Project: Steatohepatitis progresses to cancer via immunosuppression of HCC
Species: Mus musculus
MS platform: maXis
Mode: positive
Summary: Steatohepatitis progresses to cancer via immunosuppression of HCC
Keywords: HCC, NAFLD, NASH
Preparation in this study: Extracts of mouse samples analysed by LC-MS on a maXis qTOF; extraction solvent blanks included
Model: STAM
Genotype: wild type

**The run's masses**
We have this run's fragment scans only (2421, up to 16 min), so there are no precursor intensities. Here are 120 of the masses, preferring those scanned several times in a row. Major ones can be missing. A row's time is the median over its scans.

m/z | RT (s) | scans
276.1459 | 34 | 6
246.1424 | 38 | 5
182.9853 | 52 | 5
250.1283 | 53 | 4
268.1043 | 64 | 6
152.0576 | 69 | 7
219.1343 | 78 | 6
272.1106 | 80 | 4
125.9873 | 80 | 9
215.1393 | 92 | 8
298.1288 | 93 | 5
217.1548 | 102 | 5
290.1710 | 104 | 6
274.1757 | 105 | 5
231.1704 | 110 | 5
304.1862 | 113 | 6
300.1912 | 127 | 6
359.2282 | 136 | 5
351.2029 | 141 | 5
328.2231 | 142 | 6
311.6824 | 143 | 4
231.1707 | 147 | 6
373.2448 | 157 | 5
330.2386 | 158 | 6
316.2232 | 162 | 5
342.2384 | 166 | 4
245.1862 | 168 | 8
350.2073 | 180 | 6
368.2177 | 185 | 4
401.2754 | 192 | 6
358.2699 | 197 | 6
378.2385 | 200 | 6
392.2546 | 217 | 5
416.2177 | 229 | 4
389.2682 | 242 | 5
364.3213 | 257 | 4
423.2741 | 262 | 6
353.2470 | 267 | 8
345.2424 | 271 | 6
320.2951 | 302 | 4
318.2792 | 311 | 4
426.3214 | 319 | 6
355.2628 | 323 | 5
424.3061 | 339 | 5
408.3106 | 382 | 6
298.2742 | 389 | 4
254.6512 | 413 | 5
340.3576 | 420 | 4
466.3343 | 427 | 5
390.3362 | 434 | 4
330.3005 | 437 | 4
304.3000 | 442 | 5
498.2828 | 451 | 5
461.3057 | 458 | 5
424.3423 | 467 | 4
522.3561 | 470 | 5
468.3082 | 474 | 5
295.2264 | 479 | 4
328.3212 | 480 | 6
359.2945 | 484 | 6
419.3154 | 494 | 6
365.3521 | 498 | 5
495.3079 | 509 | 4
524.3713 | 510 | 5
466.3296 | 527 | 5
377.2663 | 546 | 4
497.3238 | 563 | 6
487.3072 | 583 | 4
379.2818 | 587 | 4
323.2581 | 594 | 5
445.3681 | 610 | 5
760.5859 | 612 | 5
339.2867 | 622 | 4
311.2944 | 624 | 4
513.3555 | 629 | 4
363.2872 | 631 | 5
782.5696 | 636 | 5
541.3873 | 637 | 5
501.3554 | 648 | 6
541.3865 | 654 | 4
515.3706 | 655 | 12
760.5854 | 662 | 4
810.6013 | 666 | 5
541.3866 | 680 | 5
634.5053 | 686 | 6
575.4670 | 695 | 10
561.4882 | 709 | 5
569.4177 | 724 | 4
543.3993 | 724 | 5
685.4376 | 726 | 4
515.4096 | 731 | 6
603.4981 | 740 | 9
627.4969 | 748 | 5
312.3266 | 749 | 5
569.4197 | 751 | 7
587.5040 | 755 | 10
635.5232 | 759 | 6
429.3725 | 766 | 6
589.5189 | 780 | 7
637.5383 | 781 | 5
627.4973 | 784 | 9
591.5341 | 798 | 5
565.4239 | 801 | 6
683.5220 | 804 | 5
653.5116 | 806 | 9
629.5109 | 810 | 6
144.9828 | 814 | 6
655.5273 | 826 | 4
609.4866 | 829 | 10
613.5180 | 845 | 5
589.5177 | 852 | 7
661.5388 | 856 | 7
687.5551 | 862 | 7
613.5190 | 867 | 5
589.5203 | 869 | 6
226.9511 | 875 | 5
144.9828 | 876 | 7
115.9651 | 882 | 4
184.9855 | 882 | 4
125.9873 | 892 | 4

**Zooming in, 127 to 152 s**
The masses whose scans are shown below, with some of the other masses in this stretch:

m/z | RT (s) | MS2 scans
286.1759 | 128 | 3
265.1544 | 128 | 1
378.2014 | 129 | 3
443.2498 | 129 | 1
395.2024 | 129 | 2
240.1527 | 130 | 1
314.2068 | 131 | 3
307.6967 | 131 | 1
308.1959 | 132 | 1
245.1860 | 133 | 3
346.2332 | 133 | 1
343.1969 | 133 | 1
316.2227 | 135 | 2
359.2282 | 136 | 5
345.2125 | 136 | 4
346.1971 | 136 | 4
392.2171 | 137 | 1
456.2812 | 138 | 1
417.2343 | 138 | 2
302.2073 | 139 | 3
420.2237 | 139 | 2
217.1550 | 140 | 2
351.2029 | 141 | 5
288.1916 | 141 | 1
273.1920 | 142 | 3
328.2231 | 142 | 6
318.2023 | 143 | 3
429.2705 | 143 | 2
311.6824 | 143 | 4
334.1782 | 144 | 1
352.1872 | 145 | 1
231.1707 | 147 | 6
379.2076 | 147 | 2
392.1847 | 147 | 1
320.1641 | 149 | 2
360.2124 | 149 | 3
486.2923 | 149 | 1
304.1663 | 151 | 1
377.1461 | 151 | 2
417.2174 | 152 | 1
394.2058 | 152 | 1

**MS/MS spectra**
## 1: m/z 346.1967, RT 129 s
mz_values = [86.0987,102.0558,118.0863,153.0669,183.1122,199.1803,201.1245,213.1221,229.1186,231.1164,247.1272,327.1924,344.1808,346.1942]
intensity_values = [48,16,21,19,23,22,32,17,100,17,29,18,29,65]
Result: Low-mass fragments fit 118.0863 C5H12NO2+, 102.0558 C4H8NO2+.

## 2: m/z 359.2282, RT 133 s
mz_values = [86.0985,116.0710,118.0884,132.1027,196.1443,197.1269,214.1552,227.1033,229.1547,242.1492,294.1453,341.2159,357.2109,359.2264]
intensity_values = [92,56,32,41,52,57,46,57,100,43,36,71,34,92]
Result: Low-mass fragments fit 132.1027 C6H14NO2+, 116.0710 C5H10NO2+.

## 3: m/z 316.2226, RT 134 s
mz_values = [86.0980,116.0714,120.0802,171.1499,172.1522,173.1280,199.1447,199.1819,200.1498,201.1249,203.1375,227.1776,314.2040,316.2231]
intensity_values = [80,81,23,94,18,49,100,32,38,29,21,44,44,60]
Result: Ion C15H30N3O4+, likely [M+H]+ of C15H29N3O4; structure open. A better scan would help confirm this.
Peaks:
316.2231 C15H30N3O4+ precursor
201.1249 C9H17N2O3+
199.1819 C11H23N2O+
199.1447 C10H19N2O2+
171.1499 C9H19N2O+
120.0802 C8H10N+
116.0714 C5H10NO2+

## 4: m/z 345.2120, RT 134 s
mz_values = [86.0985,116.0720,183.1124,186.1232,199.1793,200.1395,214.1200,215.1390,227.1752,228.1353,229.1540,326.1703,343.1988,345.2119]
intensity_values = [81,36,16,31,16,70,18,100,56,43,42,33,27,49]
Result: Ion C15H29N4O5+, likely [M+H]+ of C15H28N4O5; structure open.
Peaks:
345.2119 C15H29N4O5+ precursor
228.1353 C10H18N3O3+
227.1752 C12H23N2O2+
215.1390 C10H19N2O3+
214.1200 C9H16N3O3+
200.1395 C9H18N3O2+

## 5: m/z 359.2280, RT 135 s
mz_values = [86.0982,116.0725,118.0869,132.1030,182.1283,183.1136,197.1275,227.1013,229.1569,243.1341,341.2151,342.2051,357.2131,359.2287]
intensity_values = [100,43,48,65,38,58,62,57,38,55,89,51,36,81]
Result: Composition C16H31N4O5+; not identified further. A better scan would help confirm this.

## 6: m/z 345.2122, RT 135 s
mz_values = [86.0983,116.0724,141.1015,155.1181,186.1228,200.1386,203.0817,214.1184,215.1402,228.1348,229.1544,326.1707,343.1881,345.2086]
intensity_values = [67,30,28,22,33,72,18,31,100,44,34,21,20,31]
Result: Ion C15H29N4O5+, likely [M+H]+ of C15H28N4O5; structure open.

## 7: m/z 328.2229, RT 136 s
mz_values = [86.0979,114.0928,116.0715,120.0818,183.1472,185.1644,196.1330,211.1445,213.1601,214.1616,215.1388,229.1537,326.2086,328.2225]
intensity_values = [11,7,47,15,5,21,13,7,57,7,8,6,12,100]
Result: [M+H]+ of C16H29N3O4; a weak lead is Ile-Val-Pro, CCC(C)C(N)C(=O)NC(C(=O)N1CCCC1C(=O)O)C(C)C or something close to it. Class: Carboxylic acids and derivatives.
Peaks:
328.2225 C16H30N3O4+ precursor
215.1388 C10H19N2O3+
213.1601 C11H21N2O2+
211.1445 C11H19N2O2+
196.1330 C11H18NO2+
120.0818 C8H10N+
116.0715 C5H10NO2+
Structure candidates for C16H29N3O4 [M+H]+, most likely first:
Leu-Val-Pro, CC(C)CC(N)C(=O)NC(C(=O)N1CCCC1C(=O)O)C(C)C 0.06
Ile-Val-Pro, CCC(C)C(N)C(=O)NC(C(=O)N1CCCC1C(=O)O)C(C)C 0.06
not listed 0.88

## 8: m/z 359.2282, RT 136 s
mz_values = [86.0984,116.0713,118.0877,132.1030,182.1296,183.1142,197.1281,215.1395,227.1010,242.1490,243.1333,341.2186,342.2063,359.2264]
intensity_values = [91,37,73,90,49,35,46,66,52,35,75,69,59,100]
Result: Precursor loses H2O to 341.2186. Low-mass fragments fit 132.1030 C6H14NO2+, 116.0713 C5H10NO2+.

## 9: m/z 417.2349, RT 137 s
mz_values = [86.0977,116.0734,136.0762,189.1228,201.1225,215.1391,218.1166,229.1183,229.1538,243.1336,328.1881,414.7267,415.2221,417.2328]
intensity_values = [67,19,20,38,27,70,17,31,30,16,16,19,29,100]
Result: Low-mass fragments fit 136.0762 C8H10NO+. Commonly read as 136.0762 (tyrosine immonium), though other structures fit.

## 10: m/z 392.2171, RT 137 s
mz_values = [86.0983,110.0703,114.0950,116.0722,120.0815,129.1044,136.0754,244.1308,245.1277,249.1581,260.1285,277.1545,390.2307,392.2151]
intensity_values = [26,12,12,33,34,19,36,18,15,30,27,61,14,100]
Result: Low-mass fragments fit 120.0815 C8H10N+. Commonly read as 120.0815 (phenylalanine immonium), though other structures fit.

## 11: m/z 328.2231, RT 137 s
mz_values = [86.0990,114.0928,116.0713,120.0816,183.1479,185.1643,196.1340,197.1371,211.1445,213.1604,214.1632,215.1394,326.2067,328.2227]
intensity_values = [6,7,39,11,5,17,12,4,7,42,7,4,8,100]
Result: [M+H]+ of C16H29N3O4; a weak lead is Ile-Val-Pro, CCC(C)C(N)C(=O)NC(C(=O)N1CCCC1C(=O)O)C(C)C or something close to it. Class: Carboxylic acids and derivatives.
Peaks:
328.2227 C16H30N3O4+ precursor
215.1394 C10H19N2O3+
213.1604 C11H21N2O2+
211.1445 C11H19N2O2+
196.1340 C11H18NO2+
120.0816 C8H10N+
116.0713 C5H10NO2+
Structure candidates for C16H29N3O4 [M+H]+, most likely first:
Leu-Val-Pro, CC(C)CC(N)C(=O)NC(C(=O)N1CCCC1C(=O)O)C(C)C 0.06
Ile-Val-Pro, CCC(C)C(N)C(=O)NC(C(=O)N1CCCC1C(=O)O)C(C)C 0.06
not listed 0.88

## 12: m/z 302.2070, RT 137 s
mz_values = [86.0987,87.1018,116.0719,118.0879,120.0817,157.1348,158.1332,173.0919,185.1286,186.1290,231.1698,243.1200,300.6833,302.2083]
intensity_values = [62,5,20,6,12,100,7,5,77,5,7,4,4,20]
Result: Ion C14H28N3O4+, likely [M+H]+ of C14H27N3O4; structure open. A better scan would help confirm this.
Peaks:
302.2083 C14H28N3O4+ precursor
185.1286 C9H17N2O2+
173.0919 C7H13N2O3+
157.1348 C8H17N2O+
120.0817 C8H10N+
116.0719 C5H10NO2+
Structure candidates for C14H27N3O4 [M+H]+, most likely first:
Ala-Leu-Val, CC(C)CC(NC(=O)C(C)N)C(=O)NC(C(=O)O)C(C)C 0.16
Ala-Ile-Val, CCC(C)C(NC(=O)C(C)N)C(=O)NC(C(=O)O)C(C)C 0.08
Ala-Val-Leu, CC(C)CC(NC(=O)C(NC(=O)C(C)N)C(C)C)C(=O)O 0.03
not listed 0.73

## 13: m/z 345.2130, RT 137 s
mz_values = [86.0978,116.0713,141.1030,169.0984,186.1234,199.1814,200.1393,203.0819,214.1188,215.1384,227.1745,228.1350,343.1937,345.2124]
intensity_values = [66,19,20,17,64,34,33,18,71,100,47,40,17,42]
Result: Ion C15H29N4O5+, likely [M+H]+ of C15H28N4O5; structure open.

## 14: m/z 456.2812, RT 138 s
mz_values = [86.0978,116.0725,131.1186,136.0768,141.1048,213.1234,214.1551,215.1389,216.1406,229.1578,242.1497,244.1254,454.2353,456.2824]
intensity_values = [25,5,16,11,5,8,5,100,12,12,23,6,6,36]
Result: Ion formula probably C21H38N5O6+.
Peaks:
456.2824 C21H38N5O6+ precursor
244.1254 C5H18N5O6+
242.1497 C11H20N3O3+
229.1578 C14H19N3+•
215.1389 C10H19N2O3+
214.1551 C10H20N3O2+
213.1234 C10H17N2O3+
136.0768 C8H10NO+
131.1186 C6H15N2O+
Structure candidates for C21H37N5O6 [M+H]+, most likely first:
Gln-Leu-Val-Pro, CC(C)CC(NC(=O)C(N)CCC(N)=O)C(=O)NC(C(=O)N1CCCC1C(=O)O)C(C)C 0.14
not listed 0.86

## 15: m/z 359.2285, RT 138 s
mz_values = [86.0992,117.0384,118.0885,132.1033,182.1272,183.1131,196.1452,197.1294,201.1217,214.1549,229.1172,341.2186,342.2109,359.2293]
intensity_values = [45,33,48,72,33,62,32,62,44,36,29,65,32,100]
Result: Ion C16H31N4O5+, likely [M+H]+ of C16H30N4O5; structure open. A better scan would help confirm this.
Peaks:
359.2293 C16H31N4O5+ precursor
341.2186 C16H29N4O4+
214.1549 C10H20N3O2+
197.1294 C10H17N2O2+
196.1452 C10H18N3O+
183.1131 C9H15N2O2+
132.1033 C6H14NO2+

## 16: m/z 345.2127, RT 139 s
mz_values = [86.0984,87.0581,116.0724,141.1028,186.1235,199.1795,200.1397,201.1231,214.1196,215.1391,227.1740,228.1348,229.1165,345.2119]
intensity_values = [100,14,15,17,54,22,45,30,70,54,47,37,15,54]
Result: Low-mass fragments fit 141.1028 C7H13N2O+.

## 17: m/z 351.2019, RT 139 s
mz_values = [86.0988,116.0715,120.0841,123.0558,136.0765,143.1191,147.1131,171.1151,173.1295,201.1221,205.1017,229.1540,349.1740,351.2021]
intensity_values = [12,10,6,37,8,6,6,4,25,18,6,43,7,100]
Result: Ion formula probably C17H27N4O4+.

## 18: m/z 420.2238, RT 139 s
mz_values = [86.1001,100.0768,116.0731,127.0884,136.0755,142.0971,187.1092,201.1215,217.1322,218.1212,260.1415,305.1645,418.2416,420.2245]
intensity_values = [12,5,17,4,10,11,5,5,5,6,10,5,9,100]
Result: Ion C20H30N5O5+, likely [M+H]+ of C20H29N5O5; structure open. Class: Carboxylic acids and derivatives. A better scan would help confirm this.
Peaks:
420.2245 C20H30N5O5+ precursor
187.1092 C8H15N2O3+
142.0971 C6H12N3O+
136.0755 C8H10NO+
100.0768 C5H10NO+
Structure candidates for C20H29N5O5 [M+H]+, most likely first:
NC(N)=NCCCCC(=O)NC(Cc1ccc(O)cc1)C(=O)N1CCCC1C(=O)O (in silico) 0.19
not listed 0.81

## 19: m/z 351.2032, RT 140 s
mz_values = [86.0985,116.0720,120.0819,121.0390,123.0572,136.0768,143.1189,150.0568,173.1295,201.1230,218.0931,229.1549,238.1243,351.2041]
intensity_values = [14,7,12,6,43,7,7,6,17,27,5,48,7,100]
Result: Ion formula probably C17H27N4O4+.
Peaks:
351.2041 C17H27N4O4+ precursor
238.1243 C16H16NO+
229.1549 C11H21N2O3+
218.0931 C11H12N3O2+
201.1230 C9H17N2O3+
173.1295 C8H17N2O2+
143.1189 C7H15N2O+
136.0768 C8H10NO+
120.0819 C8H10N+

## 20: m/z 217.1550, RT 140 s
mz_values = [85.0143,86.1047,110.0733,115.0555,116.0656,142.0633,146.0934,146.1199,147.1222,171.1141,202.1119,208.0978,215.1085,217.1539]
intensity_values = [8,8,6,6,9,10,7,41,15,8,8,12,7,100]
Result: Precursor loses C2H6O to 171.1141.

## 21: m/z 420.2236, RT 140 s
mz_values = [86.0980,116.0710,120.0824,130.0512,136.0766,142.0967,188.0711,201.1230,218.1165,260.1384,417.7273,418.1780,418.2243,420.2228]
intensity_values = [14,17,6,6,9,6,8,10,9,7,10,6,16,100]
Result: Ion C20H30N5O5+, likely [M+H]+ of C20H29N5O5; structure open. A better scan would help confirm this.
Peaks:
420.2228 C20H30N5O5+ precursor
188.0711 C11H10NO2+
136.0766 C8H10NO+
130.0512 C5H8NO3+
116.0710 C5H10NO2+
Structure candidates for C20H29N5O5 [M+H]+, most likely first:
NC(N)=NCCCCC(=O)NC(Cc1ccc(O)cc1)C(=O)N1CCCC1C(=O)O (in silico) 0.16
not listed 0.84

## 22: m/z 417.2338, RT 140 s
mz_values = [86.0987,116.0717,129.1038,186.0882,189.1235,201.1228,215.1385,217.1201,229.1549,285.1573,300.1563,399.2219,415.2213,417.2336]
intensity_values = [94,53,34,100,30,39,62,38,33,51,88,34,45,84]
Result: Ion C18H33N4O7+, likely [M+H]+ of C18H32N4O7; structure open.
Peaks:
417.2336 C18H33N4O7+ precursor
300.1563 C13H22N3O5+
285.1573 C12H21N4O4+
229.1549 C11H21N2O3+
217.1201 C9H17N2O4+
189.1235 C8H17N2O3+
186.0882 C7H12N3O3+
116.0717 C5H10NO2+

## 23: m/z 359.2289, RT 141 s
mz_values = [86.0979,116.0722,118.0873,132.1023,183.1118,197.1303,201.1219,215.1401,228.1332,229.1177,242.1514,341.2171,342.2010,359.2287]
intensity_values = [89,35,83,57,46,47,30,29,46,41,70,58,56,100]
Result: Composition C16H31N4O5+; not identified further. A better scan would help confirm this.

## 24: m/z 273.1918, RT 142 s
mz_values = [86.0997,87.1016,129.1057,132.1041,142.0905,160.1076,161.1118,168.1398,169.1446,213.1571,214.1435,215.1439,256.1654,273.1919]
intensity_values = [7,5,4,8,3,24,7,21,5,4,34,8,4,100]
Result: Ion C12H25N4O3+, likely [M+H]+ of C12H24N4O3; structure open. Class: Carboxylic acids and derivatives. A better scan would help confirm this.
Peaks:
273.1919 C12H25N4O3+ precursor
256.1654 C12H22N3O3+
168.1398 C10H18NO+
160.1076 C6H14N3O2+
Structure candidates for C12H24N4O3 [M+H]+, most likely first:
CCC(C)C(NC(=O)CCCCNC(=N)N)C(=O)O (in silico) 0.11
CC(C)CC(NC(=O)CCCCNC(=N)N)C(=O)O (in silico) 0.07
not listed 0.82

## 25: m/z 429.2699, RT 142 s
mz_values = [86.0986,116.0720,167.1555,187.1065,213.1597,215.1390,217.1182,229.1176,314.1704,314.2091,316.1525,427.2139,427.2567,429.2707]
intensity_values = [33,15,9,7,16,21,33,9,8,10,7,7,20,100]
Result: Composition C20H37N4O6+; not identified further.
Peaks:
429.2707 C20H37N4O6+ precursor
316.1525 C13H22N3O6+
314.2091 C15H28N3O4+
314.1704 C14H24N3O5+
217.1182 C9H17N2O4+
215.1390 C10H19N2O3+
213.1597 C11H21N2O2+
167.1555 C10H19N2+

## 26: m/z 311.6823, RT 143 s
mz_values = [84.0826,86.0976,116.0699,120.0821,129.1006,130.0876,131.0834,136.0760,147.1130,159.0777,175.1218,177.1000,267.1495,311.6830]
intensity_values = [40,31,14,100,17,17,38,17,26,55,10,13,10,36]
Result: Low-mass fragments fit 86.0976 C5H12N+. Commonly read as 86.0976 (leucine or isoleucine immonium), though other structures fit.

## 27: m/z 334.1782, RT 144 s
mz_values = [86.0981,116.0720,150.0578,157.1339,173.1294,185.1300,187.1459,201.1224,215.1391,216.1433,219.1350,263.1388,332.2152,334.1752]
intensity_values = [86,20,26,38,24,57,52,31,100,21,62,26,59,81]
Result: No confident match or formula.

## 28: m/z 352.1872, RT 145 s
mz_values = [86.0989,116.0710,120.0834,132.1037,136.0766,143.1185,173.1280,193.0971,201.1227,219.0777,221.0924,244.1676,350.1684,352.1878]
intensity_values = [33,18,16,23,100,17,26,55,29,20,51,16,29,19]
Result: Ion C17H26N3O5+, likely [M+H]+ of C17H25N3O5; structure open.
Peaks:
352.1878 C17H26N3O5+ precursor
221.0924 C11H13N2O3+
219.0777 C11H11N2O3+
193.0971 C10H13N2O2+
143.1185 C7H15N2O+
136.0766 C8H10NO+
116.0710 C5H10NO2+
Structure candidates for C17H25N3O5 [M+H]+, most likely first:
Gly-Tyr-Leu, CC(C)CC(NC(=O)C(Cc1ccc(O)cc1)NC(=O)CN)C(=O)O 0.18
Tyr-Gly-Leu, CC(C)CC(NC(=O)CNC(=O)C(N)Cc1ccc(O)cc1)C(=O)O 0.13
Gly-Tyr-Ile, CCC(C)C(NC(=O)C(Cc1ccc(O)cc1)NC(=O)CN)C(=O)O 0.12
Tyr-Gly-Ile, CCC(C)C(NC(=O)CNC(=O)C(N)Cc1ccc(O)cc1)C(=O)O 0.07
Tyr-Leu-Gly, CC(C)CC(NC(=O)C(N)Cc1ccc(O)cc1)C(=O)NCC(=O)O 0.05
not listed 0.45

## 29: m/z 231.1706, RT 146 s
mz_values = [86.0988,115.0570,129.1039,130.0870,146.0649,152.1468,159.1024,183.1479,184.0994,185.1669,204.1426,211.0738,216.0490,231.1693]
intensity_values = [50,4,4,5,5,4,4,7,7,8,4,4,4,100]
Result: Precursor loses CH2O2 to 185.1669. Low-mass fragments fit 159.1024 C8H15O3+, 130.0870 C6H12NO2+.

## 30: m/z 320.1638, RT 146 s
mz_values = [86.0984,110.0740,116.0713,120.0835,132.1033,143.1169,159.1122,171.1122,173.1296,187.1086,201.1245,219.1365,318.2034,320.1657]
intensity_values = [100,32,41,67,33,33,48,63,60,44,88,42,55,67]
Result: Composition C13H26N3O4S+; not identified further. A better scan would help confirm this.

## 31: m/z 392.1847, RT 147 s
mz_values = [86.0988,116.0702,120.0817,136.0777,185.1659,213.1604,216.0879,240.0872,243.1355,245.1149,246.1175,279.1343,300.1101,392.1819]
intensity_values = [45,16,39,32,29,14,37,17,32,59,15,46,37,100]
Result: Low-mass fragments fit 120.0817 C8H10N+, 116.0702 C5H10NO2+. Commonly read as 120.0817 (phenylalanine immonium), though other structures fit.

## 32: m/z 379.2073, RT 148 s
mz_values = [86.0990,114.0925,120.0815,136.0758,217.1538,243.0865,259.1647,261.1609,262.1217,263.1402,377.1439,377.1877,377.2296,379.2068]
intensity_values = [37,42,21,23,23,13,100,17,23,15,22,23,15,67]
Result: Low-mass fragments fit 120.0815 C8H10N+, 114.0925 C6H12NO+. Commonly read as 120.0815 (phenylalanine immonium), though other structures fit.

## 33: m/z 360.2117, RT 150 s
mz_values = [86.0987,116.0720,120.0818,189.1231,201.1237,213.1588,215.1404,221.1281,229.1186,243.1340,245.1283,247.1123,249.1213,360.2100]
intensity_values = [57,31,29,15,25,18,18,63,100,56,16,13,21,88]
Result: Low-mass fragments fit 120.0818 C8H10N+. Commonly read as 120.0818 (phenylalanine immonium), though other structures fit.

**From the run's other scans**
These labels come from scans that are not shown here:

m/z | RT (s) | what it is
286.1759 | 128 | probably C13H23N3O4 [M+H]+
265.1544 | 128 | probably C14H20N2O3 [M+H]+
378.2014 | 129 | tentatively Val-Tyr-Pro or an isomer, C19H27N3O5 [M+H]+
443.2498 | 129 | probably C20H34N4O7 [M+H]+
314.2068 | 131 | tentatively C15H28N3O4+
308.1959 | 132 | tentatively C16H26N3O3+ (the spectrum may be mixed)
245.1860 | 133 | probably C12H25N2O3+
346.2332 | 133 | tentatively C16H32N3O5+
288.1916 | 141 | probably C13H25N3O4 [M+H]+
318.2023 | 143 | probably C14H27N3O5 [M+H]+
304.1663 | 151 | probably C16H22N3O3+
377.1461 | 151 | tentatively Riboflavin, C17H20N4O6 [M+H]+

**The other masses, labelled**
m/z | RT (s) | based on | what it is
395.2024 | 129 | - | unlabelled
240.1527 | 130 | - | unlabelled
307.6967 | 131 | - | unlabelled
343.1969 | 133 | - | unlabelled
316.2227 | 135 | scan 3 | probably C15H29N3O4 [M+H]+
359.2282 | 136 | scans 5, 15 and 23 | probably C16H30N4O5 [M+H]+
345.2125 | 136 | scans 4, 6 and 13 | probably C15H28N4O5 [M+H]+
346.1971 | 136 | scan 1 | unlabelled
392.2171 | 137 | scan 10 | unlabelled
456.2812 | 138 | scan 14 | tentatively C21H38N5O6+
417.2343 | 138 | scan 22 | probably C18H32N4O7 [M+H]+
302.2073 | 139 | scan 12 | probably C14H27N3O4 [M+H]+
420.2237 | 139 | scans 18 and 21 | probably C20H29N5O5 [M+H]+
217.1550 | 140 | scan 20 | unlabelled
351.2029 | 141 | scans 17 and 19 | tentatively C17H27N4O4+
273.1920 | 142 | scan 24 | probably C12H24N4O3 [M+H]+
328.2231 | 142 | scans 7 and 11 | tentatively Ile-Val-Pro or an isomer, C16H29N3O4 [M+H]+
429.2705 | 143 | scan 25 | C20H37N4O6+
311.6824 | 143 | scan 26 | unlabelled
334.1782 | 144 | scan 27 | unlabelled
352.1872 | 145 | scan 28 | probably C17H25N3O5 [M+H]+
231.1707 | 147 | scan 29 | unlabelled
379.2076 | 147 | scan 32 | unlabelled
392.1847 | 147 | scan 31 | unlabelled
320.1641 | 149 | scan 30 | probably C13H26N3O4S+
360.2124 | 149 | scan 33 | unlabelled
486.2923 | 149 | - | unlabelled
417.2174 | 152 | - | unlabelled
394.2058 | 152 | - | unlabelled